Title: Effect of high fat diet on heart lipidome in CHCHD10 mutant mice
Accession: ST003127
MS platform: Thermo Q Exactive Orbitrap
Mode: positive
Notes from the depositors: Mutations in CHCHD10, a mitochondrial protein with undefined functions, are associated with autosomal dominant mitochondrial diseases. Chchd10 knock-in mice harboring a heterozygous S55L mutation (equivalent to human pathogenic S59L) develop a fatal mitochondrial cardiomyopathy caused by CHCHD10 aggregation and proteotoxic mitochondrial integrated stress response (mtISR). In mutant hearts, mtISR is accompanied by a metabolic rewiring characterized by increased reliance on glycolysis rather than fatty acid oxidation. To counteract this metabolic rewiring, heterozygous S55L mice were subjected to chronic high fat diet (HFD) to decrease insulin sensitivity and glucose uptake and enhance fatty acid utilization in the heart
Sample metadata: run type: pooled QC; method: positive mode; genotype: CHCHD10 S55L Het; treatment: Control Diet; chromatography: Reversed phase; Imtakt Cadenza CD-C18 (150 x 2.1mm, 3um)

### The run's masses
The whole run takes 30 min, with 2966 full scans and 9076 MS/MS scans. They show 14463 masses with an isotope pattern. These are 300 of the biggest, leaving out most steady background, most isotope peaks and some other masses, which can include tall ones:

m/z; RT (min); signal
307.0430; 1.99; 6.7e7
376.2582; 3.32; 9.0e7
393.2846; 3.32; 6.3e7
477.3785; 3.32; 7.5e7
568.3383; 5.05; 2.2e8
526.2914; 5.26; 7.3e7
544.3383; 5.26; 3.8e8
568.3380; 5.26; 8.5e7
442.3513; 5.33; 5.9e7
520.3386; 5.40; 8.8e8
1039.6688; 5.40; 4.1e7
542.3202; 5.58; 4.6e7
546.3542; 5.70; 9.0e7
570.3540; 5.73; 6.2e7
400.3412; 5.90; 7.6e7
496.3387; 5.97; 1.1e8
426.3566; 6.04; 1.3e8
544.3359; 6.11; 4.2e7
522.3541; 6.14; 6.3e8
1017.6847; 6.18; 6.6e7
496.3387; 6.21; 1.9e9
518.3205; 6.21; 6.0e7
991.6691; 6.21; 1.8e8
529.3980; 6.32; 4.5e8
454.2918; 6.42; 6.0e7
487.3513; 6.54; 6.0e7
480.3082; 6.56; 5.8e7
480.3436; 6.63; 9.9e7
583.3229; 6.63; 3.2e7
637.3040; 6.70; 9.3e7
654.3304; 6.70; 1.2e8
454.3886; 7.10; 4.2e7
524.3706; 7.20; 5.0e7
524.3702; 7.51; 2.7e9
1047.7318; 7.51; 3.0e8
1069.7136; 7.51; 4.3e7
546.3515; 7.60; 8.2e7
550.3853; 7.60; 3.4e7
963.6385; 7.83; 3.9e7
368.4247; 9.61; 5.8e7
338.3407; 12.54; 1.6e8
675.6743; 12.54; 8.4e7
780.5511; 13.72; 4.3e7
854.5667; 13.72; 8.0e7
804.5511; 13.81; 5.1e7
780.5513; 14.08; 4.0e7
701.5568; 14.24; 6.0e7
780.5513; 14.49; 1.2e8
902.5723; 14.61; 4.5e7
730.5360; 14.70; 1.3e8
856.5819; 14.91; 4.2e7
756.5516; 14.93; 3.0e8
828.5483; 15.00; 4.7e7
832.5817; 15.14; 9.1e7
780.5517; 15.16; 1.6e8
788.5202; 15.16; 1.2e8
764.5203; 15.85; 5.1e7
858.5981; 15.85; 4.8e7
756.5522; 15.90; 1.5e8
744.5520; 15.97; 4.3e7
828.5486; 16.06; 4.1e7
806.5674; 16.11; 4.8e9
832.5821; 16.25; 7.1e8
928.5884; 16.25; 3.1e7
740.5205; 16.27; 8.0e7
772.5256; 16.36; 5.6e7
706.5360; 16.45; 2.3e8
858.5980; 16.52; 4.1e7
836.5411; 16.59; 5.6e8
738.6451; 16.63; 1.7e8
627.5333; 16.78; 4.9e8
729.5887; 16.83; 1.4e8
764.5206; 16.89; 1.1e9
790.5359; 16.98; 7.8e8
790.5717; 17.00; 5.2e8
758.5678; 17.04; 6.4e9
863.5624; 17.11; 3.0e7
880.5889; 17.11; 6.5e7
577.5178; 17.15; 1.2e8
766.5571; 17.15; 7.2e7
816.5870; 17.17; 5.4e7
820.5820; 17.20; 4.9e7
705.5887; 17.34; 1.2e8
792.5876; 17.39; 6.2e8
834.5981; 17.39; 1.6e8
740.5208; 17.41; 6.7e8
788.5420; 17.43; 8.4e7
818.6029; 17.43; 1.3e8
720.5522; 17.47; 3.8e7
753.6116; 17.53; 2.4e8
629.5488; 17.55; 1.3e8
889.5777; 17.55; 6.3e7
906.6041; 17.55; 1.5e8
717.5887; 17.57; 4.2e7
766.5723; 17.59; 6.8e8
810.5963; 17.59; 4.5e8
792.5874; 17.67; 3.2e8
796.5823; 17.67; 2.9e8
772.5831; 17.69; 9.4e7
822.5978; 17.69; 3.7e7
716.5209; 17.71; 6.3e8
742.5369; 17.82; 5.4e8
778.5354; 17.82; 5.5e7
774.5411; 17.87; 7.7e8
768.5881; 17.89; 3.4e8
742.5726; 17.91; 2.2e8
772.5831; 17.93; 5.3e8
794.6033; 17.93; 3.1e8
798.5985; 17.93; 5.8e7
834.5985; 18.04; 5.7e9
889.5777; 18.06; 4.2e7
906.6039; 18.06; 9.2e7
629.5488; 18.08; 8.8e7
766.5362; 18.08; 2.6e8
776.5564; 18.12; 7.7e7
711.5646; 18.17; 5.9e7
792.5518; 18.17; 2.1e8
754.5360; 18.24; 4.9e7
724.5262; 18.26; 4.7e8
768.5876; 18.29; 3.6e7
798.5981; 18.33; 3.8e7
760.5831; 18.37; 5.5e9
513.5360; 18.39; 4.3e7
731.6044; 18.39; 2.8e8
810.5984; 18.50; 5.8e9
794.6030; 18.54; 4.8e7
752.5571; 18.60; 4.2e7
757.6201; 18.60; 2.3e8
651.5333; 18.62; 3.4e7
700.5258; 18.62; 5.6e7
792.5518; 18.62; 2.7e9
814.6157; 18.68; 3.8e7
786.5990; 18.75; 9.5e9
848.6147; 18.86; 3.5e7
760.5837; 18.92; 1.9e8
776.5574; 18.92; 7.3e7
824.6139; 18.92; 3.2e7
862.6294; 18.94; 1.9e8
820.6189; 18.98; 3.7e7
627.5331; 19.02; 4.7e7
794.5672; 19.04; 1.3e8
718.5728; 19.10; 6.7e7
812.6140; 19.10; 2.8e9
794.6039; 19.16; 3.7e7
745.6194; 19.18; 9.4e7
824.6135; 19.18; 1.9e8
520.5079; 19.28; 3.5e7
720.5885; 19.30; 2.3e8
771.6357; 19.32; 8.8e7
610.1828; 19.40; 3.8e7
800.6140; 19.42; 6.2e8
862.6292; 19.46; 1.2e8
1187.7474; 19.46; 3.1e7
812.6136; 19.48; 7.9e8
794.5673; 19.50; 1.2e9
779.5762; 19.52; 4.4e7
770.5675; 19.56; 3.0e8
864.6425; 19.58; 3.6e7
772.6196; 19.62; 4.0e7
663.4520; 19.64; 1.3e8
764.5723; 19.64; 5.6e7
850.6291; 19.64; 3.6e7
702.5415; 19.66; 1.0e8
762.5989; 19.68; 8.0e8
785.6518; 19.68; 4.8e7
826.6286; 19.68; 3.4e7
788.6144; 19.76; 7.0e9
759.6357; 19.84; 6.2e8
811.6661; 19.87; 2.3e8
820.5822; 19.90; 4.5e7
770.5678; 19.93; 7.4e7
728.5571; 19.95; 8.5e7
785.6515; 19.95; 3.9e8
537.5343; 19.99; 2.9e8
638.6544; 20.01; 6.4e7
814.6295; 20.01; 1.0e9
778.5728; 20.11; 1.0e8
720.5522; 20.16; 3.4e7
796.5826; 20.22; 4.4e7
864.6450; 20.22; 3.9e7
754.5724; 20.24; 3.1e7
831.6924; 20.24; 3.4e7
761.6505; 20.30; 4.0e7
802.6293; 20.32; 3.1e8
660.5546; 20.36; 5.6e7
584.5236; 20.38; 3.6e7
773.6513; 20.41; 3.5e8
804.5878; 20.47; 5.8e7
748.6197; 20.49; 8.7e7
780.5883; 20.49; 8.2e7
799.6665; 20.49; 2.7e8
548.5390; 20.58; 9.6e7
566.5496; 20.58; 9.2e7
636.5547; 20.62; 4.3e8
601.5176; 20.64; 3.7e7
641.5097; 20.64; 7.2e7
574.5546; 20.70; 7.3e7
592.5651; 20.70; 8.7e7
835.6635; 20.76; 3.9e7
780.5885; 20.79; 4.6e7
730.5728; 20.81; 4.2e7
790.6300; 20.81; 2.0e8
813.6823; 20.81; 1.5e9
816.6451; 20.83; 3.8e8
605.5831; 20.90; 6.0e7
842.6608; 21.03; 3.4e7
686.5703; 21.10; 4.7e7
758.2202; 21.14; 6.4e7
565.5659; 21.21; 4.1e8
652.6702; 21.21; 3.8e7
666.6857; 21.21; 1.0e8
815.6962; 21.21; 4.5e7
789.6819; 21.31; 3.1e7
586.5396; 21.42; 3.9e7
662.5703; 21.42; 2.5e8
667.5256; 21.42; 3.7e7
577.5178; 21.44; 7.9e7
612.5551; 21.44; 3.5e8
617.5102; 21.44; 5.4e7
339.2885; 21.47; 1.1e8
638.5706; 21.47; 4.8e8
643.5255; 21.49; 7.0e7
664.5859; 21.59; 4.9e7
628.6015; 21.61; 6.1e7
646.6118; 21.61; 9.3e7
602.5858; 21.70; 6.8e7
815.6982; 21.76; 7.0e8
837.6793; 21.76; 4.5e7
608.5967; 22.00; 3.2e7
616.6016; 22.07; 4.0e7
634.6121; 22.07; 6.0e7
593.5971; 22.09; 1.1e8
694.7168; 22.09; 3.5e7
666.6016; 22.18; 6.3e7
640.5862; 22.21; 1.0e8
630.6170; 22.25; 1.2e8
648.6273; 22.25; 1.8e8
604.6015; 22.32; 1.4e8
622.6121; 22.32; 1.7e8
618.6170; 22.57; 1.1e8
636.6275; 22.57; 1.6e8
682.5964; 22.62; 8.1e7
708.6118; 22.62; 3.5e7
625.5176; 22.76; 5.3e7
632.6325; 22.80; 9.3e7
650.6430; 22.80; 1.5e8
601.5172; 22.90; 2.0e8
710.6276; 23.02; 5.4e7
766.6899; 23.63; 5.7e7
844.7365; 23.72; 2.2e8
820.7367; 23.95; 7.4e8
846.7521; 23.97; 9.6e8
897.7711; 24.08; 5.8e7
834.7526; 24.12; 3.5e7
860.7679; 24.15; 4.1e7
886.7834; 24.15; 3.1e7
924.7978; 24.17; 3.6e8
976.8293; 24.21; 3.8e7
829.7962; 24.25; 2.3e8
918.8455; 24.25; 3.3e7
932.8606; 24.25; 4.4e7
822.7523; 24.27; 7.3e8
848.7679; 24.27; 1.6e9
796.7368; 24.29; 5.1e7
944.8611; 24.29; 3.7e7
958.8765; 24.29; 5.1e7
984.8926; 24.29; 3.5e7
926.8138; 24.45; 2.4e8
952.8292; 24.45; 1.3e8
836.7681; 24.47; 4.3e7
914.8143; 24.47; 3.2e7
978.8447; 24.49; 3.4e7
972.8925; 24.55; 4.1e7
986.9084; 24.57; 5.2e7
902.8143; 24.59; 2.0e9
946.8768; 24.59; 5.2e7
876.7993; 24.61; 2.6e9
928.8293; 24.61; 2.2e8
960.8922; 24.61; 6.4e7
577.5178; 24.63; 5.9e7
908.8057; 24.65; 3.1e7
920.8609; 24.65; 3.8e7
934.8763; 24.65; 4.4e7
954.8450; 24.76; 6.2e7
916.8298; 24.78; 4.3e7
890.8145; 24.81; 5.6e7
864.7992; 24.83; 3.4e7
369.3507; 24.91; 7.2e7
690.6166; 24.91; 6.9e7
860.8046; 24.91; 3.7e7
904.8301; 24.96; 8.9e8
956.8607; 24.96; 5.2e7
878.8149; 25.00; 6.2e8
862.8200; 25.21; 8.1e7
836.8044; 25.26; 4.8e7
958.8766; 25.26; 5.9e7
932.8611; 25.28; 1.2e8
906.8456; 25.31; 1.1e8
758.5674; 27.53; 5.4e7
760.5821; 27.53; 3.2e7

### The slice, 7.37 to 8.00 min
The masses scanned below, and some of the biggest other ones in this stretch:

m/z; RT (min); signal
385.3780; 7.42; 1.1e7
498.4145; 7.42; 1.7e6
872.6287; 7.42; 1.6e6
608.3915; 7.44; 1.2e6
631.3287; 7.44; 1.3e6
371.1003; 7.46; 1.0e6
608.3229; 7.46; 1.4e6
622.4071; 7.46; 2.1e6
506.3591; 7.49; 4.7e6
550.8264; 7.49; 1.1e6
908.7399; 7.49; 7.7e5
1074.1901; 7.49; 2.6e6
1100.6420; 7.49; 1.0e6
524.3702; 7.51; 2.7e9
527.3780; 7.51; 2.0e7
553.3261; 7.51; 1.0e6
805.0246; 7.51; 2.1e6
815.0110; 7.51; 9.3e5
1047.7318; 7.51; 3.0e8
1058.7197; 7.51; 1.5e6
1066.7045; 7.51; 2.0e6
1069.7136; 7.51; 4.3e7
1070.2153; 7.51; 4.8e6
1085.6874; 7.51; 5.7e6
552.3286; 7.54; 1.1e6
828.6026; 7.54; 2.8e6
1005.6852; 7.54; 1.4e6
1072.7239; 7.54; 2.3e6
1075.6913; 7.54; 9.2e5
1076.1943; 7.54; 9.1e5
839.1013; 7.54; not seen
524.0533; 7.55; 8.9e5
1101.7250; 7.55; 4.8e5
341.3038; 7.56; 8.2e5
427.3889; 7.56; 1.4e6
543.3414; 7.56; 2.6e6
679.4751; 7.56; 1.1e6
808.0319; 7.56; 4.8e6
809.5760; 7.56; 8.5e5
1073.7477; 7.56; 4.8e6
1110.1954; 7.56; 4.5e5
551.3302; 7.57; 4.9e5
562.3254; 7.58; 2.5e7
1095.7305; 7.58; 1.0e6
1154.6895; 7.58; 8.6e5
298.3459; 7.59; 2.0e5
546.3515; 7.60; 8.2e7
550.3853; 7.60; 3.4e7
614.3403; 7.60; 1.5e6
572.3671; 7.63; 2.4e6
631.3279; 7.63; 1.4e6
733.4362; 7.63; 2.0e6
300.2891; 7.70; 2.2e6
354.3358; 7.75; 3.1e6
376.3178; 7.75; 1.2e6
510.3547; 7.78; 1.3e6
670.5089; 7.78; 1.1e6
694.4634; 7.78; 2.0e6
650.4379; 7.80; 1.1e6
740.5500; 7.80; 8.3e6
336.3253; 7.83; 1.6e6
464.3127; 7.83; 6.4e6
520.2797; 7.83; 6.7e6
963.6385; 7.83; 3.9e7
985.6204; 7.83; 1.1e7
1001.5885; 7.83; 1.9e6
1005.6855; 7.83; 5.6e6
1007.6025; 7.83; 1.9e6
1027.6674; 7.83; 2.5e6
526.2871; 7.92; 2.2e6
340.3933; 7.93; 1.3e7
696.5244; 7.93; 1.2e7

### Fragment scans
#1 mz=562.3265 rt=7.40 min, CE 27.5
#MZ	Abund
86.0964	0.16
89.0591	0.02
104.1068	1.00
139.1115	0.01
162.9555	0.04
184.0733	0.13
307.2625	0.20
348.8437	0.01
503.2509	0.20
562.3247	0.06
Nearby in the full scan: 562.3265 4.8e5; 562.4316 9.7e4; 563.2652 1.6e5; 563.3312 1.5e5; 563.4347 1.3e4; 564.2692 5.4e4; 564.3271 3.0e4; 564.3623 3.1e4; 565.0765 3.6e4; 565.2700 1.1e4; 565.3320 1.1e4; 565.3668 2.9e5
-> A weak lead: LPC 18:0, C26H54NO7P, [M+K]+.
Peak assignments: m/z 562.3247 C26H54KNO7P+ precursor; m/z 503.2509 C23H45KO7P+ (loss of C3H9N); m/z 307.2625 C20H35O2+; m/z 162.9555 C2H5KO4P+; m/z 104.1068 C5H14NO+; m/z 86.0964 C5H12N+

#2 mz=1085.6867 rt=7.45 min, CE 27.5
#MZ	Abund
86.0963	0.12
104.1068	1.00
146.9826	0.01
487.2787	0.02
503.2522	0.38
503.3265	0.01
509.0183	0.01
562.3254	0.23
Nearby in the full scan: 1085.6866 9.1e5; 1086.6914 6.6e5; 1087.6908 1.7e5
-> Comes out with scan 1, and the two masses fit one molecule, C26H54NO7P, as [M+K]+ there and [2M+K]+ here. So this ion is probably C52H108KN2O14P2+.
Peak assignments: m/z 104.1068 C5H14NO+; m/z 86.0963 C5H12N+

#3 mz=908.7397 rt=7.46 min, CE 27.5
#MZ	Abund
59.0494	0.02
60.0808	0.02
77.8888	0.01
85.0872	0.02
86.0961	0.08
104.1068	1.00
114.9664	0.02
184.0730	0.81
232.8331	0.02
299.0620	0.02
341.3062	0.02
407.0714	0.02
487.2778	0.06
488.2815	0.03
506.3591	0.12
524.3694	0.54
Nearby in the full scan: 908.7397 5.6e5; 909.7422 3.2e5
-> Low-mass fragments fit 104.1068 C5H14NO+, 86.0961 C5H12N+. Possible markers: 104.1068 (choline).

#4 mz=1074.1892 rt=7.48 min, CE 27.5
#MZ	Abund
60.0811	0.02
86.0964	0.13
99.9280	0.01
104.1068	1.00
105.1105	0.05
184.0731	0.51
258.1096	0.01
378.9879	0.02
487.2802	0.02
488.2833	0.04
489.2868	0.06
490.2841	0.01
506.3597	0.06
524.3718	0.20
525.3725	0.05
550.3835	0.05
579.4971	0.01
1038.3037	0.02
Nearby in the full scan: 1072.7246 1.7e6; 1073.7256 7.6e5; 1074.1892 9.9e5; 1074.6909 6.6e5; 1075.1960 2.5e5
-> Low-mass fragments fit 104.1068 C5H14NO+, 86.0964 C5H12N+. Possible markers: 104.1068 (choline). The spectrum may be mixed.

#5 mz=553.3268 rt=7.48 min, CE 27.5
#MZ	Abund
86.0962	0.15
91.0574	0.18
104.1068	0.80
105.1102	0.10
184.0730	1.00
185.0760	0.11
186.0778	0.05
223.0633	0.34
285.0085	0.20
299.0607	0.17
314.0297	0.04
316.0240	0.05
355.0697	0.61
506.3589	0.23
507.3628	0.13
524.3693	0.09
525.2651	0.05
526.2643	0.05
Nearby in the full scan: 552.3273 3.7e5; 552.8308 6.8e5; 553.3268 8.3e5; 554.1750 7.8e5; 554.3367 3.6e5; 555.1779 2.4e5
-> Low-mass fragments fit 104.1068 C5H14NO+, 86.0962 C5H12N+. Possible markers: 104.1068 (choline).

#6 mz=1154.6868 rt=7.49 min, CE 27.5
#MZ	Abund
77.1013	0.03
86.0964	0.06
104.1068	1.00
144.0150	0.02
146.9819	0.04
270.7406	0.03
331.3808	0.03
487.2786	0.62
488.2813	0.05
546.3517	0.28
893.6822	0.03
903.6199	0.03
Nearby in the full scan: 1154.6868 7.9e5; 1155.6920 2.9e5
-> Low-mass fragments fit 104.1068 C5H14NO+, 86.0964 C5H12N+. Possible markers: 104.1068 (choline).

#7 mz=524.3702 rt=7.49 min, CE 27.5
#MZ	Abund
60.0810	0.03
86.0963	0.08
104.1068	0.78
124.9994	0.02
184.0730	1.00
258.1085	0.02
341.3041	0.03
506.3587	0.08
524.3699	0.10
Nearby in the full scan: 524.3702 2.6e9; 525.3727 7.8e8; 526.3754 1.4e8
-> Appears at about the same time as scan 1, and together they fit one molecule, C26H54NO7P, as [M+K]+ there and [M+H]+ here. lysophosphatidylcholine; LPC 18:0; C26H54NO7P; [M+H]+.
Peak assignments: m/z 524.3699 C26H55NO7P+ precursor; m/z 506.3587 C26H53NO6P+ (loss of H2O); m/z 104.1068 C5H14NO+; m/z 86.0963 C5H12N+

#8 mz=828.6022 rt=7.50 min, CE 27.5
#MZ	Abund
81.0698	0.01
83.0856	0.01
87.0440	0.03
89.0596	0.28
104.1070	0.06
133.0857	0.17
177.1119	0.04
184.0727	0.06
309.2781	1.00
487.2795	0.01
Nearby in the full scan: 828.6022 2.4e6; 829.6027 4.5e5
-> Tentatively CCCCCCCCC=CCCCCCCCC(=O)OCCOCCOCCOCCOCCOCCOCCOCCOCCOCCOCCOCCO or a related isomer (C42H82O14, [M+NH4]+).
Peak assignments: m/z 309.2781 C20H37O2+; m/z 133.0857 C6H13O3+; m/z 89.0596 C4H9O2+

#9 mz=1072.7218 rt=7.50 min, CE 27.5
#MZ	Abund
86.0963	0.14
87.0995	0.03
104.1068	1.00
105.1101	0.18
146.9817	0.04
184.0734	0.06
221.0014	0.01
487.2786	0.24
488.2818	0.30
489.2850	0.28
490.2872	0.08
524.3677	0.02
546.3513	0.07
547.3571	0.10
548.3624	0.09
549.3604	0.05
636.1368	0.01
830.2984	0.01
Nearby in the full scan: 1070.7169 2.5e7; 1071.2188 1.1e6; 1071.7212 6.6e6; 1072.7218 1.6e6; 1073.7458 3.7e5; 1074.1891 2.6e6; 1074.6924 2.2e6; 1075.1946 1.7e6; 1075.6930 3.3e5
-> Low-mass fragments fit 104.1068 C5H14NO+, 86.0963 C5H12N+. Possible markers: 104.1068 (choline).

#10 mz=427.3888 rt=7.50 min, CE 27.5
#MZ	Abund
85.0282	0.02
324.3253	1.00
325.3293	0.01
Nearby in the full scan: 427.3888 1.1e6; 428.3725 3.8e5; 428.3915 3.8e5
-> The ion is C25H51N2O3+.
Peak assignments: m/z 324.3253 C21H42NO+
Structure candidates for C25H50N2O3 [M+H]+, most likely first: 0.20 carboxymethyl-dimethyl-[3-(octadecanoylamino)propyl]azanium, CCCCCCCCCCCCCCCCCC(=O)NCCC[N+](C)(C)CC(=O)[O-]; 0.04 CC(C)CCCCCCCCCCCCCCC(=O)NCCC[N+](C)(C)CC(=O)[O-]; 0.76 something else

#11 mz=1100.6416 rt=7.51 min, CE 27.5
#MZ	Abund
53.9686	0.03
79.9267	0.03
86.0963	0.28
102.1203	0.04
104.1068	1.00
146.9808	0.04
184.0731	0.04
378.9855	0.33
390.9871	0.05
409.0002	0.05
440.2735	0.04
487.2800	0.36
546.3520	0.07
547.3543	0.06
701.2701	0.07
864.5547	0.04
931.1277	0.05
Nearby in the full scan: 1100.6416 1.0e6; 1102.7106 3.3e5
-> Low-mass fragments fit 104.1068 C5H14NO+, 86.0963 C5H12N+. Possible markers: 104.1068 (choline).

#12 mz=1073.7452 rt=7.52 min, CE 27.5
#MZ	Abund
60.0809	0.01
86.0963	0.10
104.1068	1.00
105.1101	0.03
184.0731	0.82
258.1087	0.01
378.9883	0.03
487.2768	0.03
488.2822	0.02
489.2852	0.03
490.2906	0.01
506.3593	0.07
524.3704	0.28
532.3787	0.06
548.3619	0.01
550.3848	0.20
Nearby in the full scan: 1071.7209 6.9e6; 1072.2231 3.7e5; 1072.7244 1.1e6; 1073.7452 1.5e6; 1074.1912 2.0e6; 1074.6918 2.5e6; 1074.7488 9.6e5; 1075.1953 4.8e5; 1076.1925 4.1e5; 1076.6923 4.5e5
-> Low-mass fragments fit 104.1068 C5H14NO+, 86.0963 C5H12N+. Possible markers: 104.1068 (choline). The spectrum may be mixed.

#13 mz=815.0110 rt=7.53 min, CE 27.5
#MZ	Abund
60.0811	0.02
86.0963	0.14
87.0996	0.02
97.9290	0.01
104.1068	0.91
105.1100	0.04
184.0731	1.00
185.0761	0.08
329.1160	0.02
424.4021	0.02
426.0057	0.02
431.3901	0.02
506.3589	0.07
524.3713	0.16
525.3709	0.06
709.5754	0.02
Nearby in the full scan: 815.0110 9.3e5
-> Low-mass fragments fit 104.1068 C5H14NO+, 86.0963 C5H12N+. Possible markers: 104.1068 (choline).

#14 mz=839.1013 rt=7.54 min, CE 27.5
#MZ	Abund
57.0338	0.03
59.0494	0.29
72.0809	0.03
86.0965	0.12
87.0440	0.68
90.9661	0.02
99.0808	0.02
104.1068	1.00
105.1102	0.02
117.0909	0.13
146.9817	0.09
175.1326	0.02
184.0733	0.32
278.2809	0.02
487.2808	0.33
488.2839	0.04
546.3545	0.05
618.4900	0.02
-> Low-mass fragments fit 117.0909 C6H13O2+, 104.1068 C5H14NO+, 87.0440 C4H7O2+, 86.0965 C5H12N+, 59.0494 C3H7O+. Possible markers: 104.1068 (choline).

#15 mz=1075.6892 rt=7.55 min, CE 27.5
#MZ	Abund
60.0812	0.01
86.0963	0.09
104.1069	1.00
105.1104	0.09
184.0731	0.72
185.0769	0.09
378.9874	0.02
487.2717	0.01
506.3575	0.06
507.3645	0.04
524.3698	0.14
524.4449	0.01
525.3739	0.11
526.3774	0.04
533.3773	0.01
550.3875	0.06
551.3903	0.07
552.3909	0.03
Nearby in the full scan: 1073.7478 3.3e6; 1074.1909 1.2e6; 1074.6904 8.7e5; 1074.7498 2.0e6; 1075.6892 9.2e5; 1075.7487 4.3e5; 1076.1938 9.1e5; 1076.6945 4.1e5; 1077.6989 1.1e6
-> Low-mass fragments fit 104.1069 C5H14NO+, 86.0963 C5H12N+. Possible markers: 104.1069 (choline). The spectrum may be mixed.

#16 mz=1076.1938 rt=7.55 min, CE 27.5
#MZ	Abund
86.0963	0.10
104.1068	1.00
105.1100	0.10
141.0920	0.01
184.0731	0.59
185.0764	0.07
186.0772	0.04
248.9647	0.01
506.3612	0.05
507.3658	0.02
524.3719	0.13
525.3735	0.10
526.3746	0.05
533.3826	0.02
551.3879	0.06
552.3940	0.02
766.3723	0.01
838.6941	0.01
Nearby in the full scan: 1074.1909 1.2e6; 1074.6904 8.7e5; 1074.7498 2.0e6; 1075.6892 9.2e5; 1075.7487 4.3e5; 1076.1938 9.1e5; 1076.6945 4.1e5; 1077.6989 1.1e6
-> Low-mass fragments fit 104.1068 C5H14NO+, 86.0963 C5H12N+. Possible markers: 104.1068 (choline). The spectrum may be mixed.

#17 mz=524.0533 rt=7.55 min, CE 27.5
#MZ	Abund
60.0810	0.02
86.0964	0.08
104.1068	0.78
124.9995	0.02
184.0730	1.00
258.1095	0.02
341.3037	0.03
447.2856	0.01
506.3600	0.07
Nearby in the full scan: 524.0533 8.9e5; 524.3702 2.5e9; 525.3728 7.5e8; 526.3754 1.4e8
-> Low-mass fragments fit 104.1068 C5H14NO+, 86.0964 C5H12N+. Possible markers: 104.1068 (choline). The spectrum may be mixed.

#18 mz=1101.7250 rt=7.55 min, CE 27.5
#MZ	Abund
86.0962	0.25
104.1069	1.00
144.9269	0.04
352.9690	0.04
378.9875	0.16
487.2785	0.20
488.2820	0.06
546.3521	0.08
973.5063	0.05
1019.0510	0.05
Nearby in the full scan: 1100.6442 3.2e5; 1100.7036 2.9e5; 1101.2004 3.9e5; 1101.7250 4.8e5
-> Low-mass fragments fit 104.1069 C5H14NO+, 86.0962 C5H12N+. Possible markers: 104.1069 (choline), 86.0962 (leucine or isoleucine immonium).

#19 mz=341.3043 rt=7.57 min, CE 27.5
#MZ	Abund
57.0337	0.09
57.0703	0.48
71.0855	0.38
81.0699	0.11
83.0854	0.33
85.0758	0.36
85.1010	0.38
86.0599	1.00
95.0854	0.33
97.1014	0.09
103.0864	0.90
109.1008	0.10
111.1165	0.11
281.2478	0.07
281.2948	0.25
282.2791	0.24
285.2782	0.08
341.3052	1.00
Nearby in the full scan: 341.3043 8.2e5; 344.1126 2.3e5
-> Tentative composition C21H41O3+.

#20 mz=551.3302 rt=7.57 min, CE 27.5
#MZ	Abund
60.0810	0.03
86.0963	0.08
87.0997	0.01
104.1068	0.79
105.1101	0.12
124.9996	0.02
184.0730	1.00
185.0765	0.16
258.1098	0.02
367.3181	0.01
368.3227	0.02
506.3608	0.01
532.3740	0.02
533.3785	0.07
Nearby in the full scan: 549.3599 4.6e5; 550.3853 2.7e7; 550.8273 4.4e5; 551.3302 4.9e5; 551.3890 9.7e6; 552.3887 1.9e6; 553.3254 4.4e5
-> Low-mass fragments fit 104.1068 C5H14NO+, 86.0963 C5H12N+. Possible markers: 104.1068 (choline). Ranked ion formulas (unconfirmed): C29H47N2O8+ 0.08. The spectrum may be mixed.

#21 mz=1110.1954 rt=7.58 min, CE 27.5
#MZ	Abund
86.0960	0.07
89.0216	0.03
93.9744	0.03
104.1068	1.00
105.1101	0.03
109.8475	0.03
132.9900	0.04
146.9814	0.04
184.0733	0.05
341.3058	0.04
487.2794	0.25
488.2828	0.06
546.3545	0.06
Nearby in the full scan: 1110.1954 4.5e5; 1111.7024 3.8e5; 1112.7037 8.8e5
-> Low-mass fragments fit 104.1068 C5H14NO+, 86.0960 C5H12N+. Possible markers: 104.1068 (choline).

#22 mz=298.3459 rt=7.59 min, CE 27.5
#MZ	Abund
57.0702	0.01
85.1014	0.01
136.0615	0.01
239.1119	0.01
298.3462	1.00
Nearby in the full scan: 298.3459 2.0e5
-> The ion is C20H44N+.

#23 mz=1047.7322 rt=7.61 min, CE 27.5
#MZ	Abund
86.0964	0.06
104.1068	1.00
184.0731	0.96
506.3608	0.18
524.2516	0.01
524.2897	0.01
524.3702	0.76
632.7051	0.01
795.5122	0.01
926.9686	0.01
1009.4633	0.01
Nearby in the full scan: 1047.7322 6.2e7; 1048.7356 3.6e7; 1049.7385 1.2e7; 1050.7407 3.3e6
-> Appears at about the same time as scan 7, and the two masses fit one molecule, C26H54NO7P, as [M+H]+ there and [2M+H]+ here. The ion is then C52H109N2O14P2+.
Peak assignments: m/z 104.1068 C5H14NO+; m/z 86.0964 C5H12N+

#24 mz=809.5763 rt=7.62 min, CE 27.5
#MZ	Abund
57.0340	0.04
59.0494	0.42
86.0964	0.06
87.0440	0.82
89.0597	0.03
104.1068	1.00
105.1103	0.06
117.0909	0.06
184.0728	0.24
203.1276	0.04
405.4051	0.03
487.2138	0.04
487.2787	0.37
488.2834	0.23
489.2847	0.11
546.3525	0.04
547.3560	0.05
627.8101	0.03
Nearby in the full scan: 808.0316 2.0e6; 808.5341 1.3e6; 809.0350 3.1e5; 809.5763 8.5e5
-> Low-mass fragments fit 117.0909 C6H13O2+, 104.1068 C5H14NO+, 87.0440 C4H7O2+, 86.0964 C5H12N+, 59.0494 C3H7O+. Possible markers: 104.1068 (choline).

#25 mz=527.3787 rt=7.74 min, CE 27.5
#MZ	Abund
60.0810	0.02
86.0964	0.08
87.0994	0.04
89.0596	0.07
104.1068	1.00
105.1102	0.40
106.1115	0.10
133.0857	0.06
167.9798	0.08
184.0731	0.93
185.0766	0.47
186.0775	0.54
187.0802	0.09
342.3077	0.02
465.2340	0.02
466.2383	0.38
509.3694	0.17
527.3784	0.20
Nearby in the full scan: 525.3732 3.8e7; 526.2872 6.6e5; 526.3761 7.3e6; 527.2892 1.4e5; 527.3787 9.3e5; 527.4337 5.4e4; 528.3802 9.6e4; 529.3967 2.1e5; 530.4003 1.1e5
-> Losses from the precursor: H2O to 509.3694. Low-mass fragments fit 133.0857 C6H13O3+, 104.1068 C5H14NO+, 89.0596 C4H9O2+, 86.0964 C5H12N+. Possible markers: 104.1068 (choline).

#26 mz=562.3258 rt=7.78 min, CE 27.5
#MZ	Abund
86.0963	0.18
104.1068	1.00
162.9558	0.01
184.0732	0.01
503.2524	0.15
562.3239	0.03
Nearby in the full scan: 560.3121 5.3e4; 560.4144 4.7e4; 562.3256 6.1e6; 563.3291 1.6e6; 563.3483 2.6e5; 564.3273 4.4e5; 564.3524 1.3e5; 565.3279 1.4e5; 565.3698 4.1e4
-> A weak lead: LPC 18:0, C26H54NO7P, [M+K]+.
Peak assignments: m/z 562.3239 C26H54KNO7P+ precursor; m/z 503.2524 C23H45KO7P+ (loss of C3H9N); m/z 104.1068 C5H14NO+; m/z 86.0963 C5H12N+

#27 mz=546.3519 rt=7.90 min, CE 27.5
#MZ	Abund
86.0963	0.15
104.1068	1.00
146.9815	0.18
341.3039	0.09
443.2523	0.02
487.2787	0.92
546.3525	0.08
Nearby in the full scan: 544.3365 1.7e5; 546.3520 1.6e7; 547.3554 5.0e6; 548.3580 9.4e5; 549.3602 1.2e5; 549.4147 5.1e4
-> This mass peaks at the same time as that of scan 1, and the two masses fit one molecule, C26H54NO7P, as [M+K]+ there and [M+Na]+ here. C26H54NO7P, seen as [M+Na]+: LPC 18:0. The spectrum gives chain length, not branching or attachment site.
Peak assignments: m/z 546.3525 C26H54NNaO7P+ precursor; m/z 487.2787 C23H45NaO7P+ (loss of C3H9N); m/z 443.2523 C21H41NaO6P+; m/z 341.3039 C21H41O3+; m/z 146.9815 C2H5NaO4P+; m/z 104.1068 C5H14NO+; m/z 86.0963 C5H12N+

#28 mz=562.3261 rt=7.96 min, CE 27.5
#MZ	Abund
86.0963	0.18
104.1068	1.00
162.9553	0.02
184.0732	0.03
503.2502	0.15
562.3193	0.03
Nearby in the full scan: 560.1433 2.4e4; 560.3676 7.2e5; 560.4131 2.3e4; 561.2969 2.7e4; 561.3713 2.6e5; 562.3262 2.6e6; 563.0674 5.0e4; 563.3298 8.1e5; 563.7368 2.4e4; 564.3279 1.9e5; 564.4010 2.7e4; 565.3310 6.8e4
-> Comes out with scan 27, and together they fit one molecule, C26H54NO7P, as [M+Na]+ there and [M+K]+ here. A weak lead: LPC 18:0, C26H54NO7P, [M+K]+.
Peak assignments: m/z 104.1068 C5H14NO+; m/z 86.0963 C5H12N+

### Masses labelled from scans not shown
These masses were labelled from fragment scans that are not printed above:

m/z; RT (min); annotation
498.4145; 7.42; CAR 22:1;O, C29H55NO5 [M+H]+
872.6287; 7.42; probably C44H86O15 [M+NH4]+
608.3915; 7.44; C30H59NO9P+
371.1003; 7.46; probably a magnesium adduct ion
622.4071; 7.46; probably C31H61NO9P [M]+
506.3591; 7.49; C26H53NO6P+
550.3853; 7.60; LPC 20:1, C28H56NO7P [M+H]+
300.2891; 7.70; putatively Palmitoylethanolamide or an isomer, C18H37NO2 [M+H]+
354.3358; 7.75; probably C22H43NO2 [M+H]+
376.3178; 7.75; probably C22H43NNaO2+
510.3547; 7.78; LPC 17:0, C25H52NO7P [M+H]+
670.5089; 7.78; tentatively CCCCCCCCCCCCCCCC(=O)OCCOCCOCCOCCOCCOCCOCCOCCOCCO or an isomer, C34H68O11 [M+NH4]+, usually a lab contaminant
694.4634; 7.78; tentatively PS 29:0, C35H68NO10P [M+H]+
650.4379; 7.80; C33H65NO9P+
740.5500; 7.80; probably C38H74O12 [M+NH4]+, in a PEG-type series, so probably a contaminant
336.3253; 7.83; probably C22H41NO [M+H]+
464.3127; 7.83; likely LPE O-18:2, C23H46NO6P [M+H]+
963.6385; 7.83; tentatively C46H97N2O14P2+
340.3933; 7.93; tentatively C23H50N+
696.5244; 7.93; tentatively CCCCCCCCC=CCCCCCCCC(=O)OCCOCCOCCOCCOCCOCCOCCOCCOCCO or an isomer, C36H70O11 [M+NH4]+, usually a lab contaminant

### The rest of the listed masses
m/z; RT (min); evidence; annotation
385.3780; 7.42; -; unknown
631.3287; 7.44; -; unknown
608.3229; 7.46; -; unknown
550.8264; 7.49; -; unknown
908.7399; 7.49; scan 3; unknown
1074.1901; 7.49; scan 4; unknown
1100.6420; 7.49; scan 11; unknown
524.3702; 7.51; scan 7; LPC 18:0, C26H54NO7P [M+H]+
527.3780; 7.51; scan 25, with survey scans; probably an isotope peak of 524.3702
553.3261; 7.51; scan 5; unknown
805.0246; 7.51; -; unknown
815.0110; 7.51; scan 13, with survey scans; probably an isotope peak of 814.5129
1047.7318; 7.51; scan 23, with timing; probably [2M+H]+ of the molecule that gives 524.3702 (LPC 18:0)
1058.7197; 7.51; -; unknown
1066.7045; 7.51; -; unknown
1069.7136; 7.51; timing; probably [2M+Na]+ of the molecule that gives 524.3702 (LPC 18:0)
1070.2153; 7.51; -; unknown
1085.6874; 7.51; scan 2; probably C52H108KN2O14P2+
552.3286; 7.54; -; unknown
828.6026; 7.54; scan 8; tentatively CCCCCCCCC=CCCCCCCCC(=O)OCCOCCOCCOCCOCCOCCOCCOCCOCCOCCOCCOCCO or an isomer, C42H82O14 [M+NH4]+, usually a lab contaminant
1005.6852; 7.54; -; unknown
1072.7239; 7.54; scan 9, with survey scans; probably an isotope peak of 1069.7136
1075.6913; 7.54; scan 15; unknown
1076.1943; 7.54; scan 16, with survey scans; probably an isotope peak of 1075.6913
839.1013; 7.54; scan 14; unknown
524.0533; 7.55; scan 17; unknown
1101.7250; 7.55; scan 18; unknown
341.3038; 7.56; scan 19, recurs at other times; tentatively C21H41O3+ (perhaps background, or a peak's tail)
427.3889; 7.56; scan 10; C25H51N2O3+
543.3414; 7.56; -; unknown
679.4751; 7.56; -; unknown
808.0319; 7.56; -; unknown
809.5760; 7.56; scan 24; unknown
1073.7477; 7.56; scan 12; unknown
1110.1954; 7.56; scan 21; unknown
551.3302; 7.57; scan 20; unknown
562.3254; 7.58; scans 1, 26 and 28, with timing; probably [M+K]+ of the molecule that gives 546.3515 (putatively LPC 18:0)
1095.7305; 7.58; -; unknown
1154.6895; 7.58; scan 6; unknown
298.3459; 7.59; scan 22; probably C20H44N+
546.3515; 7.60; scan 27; putatively LPC 18:0, C26H54NO7P [M+Na]+
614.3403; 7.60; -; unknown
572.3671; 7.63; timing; probably [M+Na]+ of the molecule that gives 550.3853 (LPC 20:1)
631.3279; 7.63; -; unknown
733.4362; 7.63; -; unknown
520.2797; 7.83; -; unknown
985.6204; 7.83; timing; probably [M+Na]+ of the molecule that gives 963.6385 (tentatively C46H96N2O14P2)
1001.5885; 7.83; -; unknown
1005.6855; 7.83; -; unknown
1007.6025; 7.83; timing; probably [M+2Na-H]+ of the molecule that gives 963.6385 (tentatively C46H96N2O14P2)
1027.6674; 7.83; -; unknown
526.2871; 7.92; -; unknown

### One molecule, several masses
- At 7.51 min, 3 masses probably come from one molecule, LPC 18:0 (C26H54NO7P): 524.3702 [M+H]+, 1047.7318 [2M+H]+ and 1069.7136 [2M+Na]+.
- At 7.60 min, 2 masses probably come from one molecule, putatively LPC 18:0 (C26H54NO7P): 546.3515 [M+Na]+ and 562.3254 [M+K]+.
- At 7.60 min, 2 masses probably come from one molecule, LPC 20:1 (C28H56NO7P): 550.3853 [M+H]+ and 572.3671 [M+Na]+.
- At 7.83 min, 3 masses probably come from one molecule, C46H96N2O14P2: 963.6385 [M+H]+, 985.6204 [M+Na]+ and 1007.6025 [M+2Na-H]+.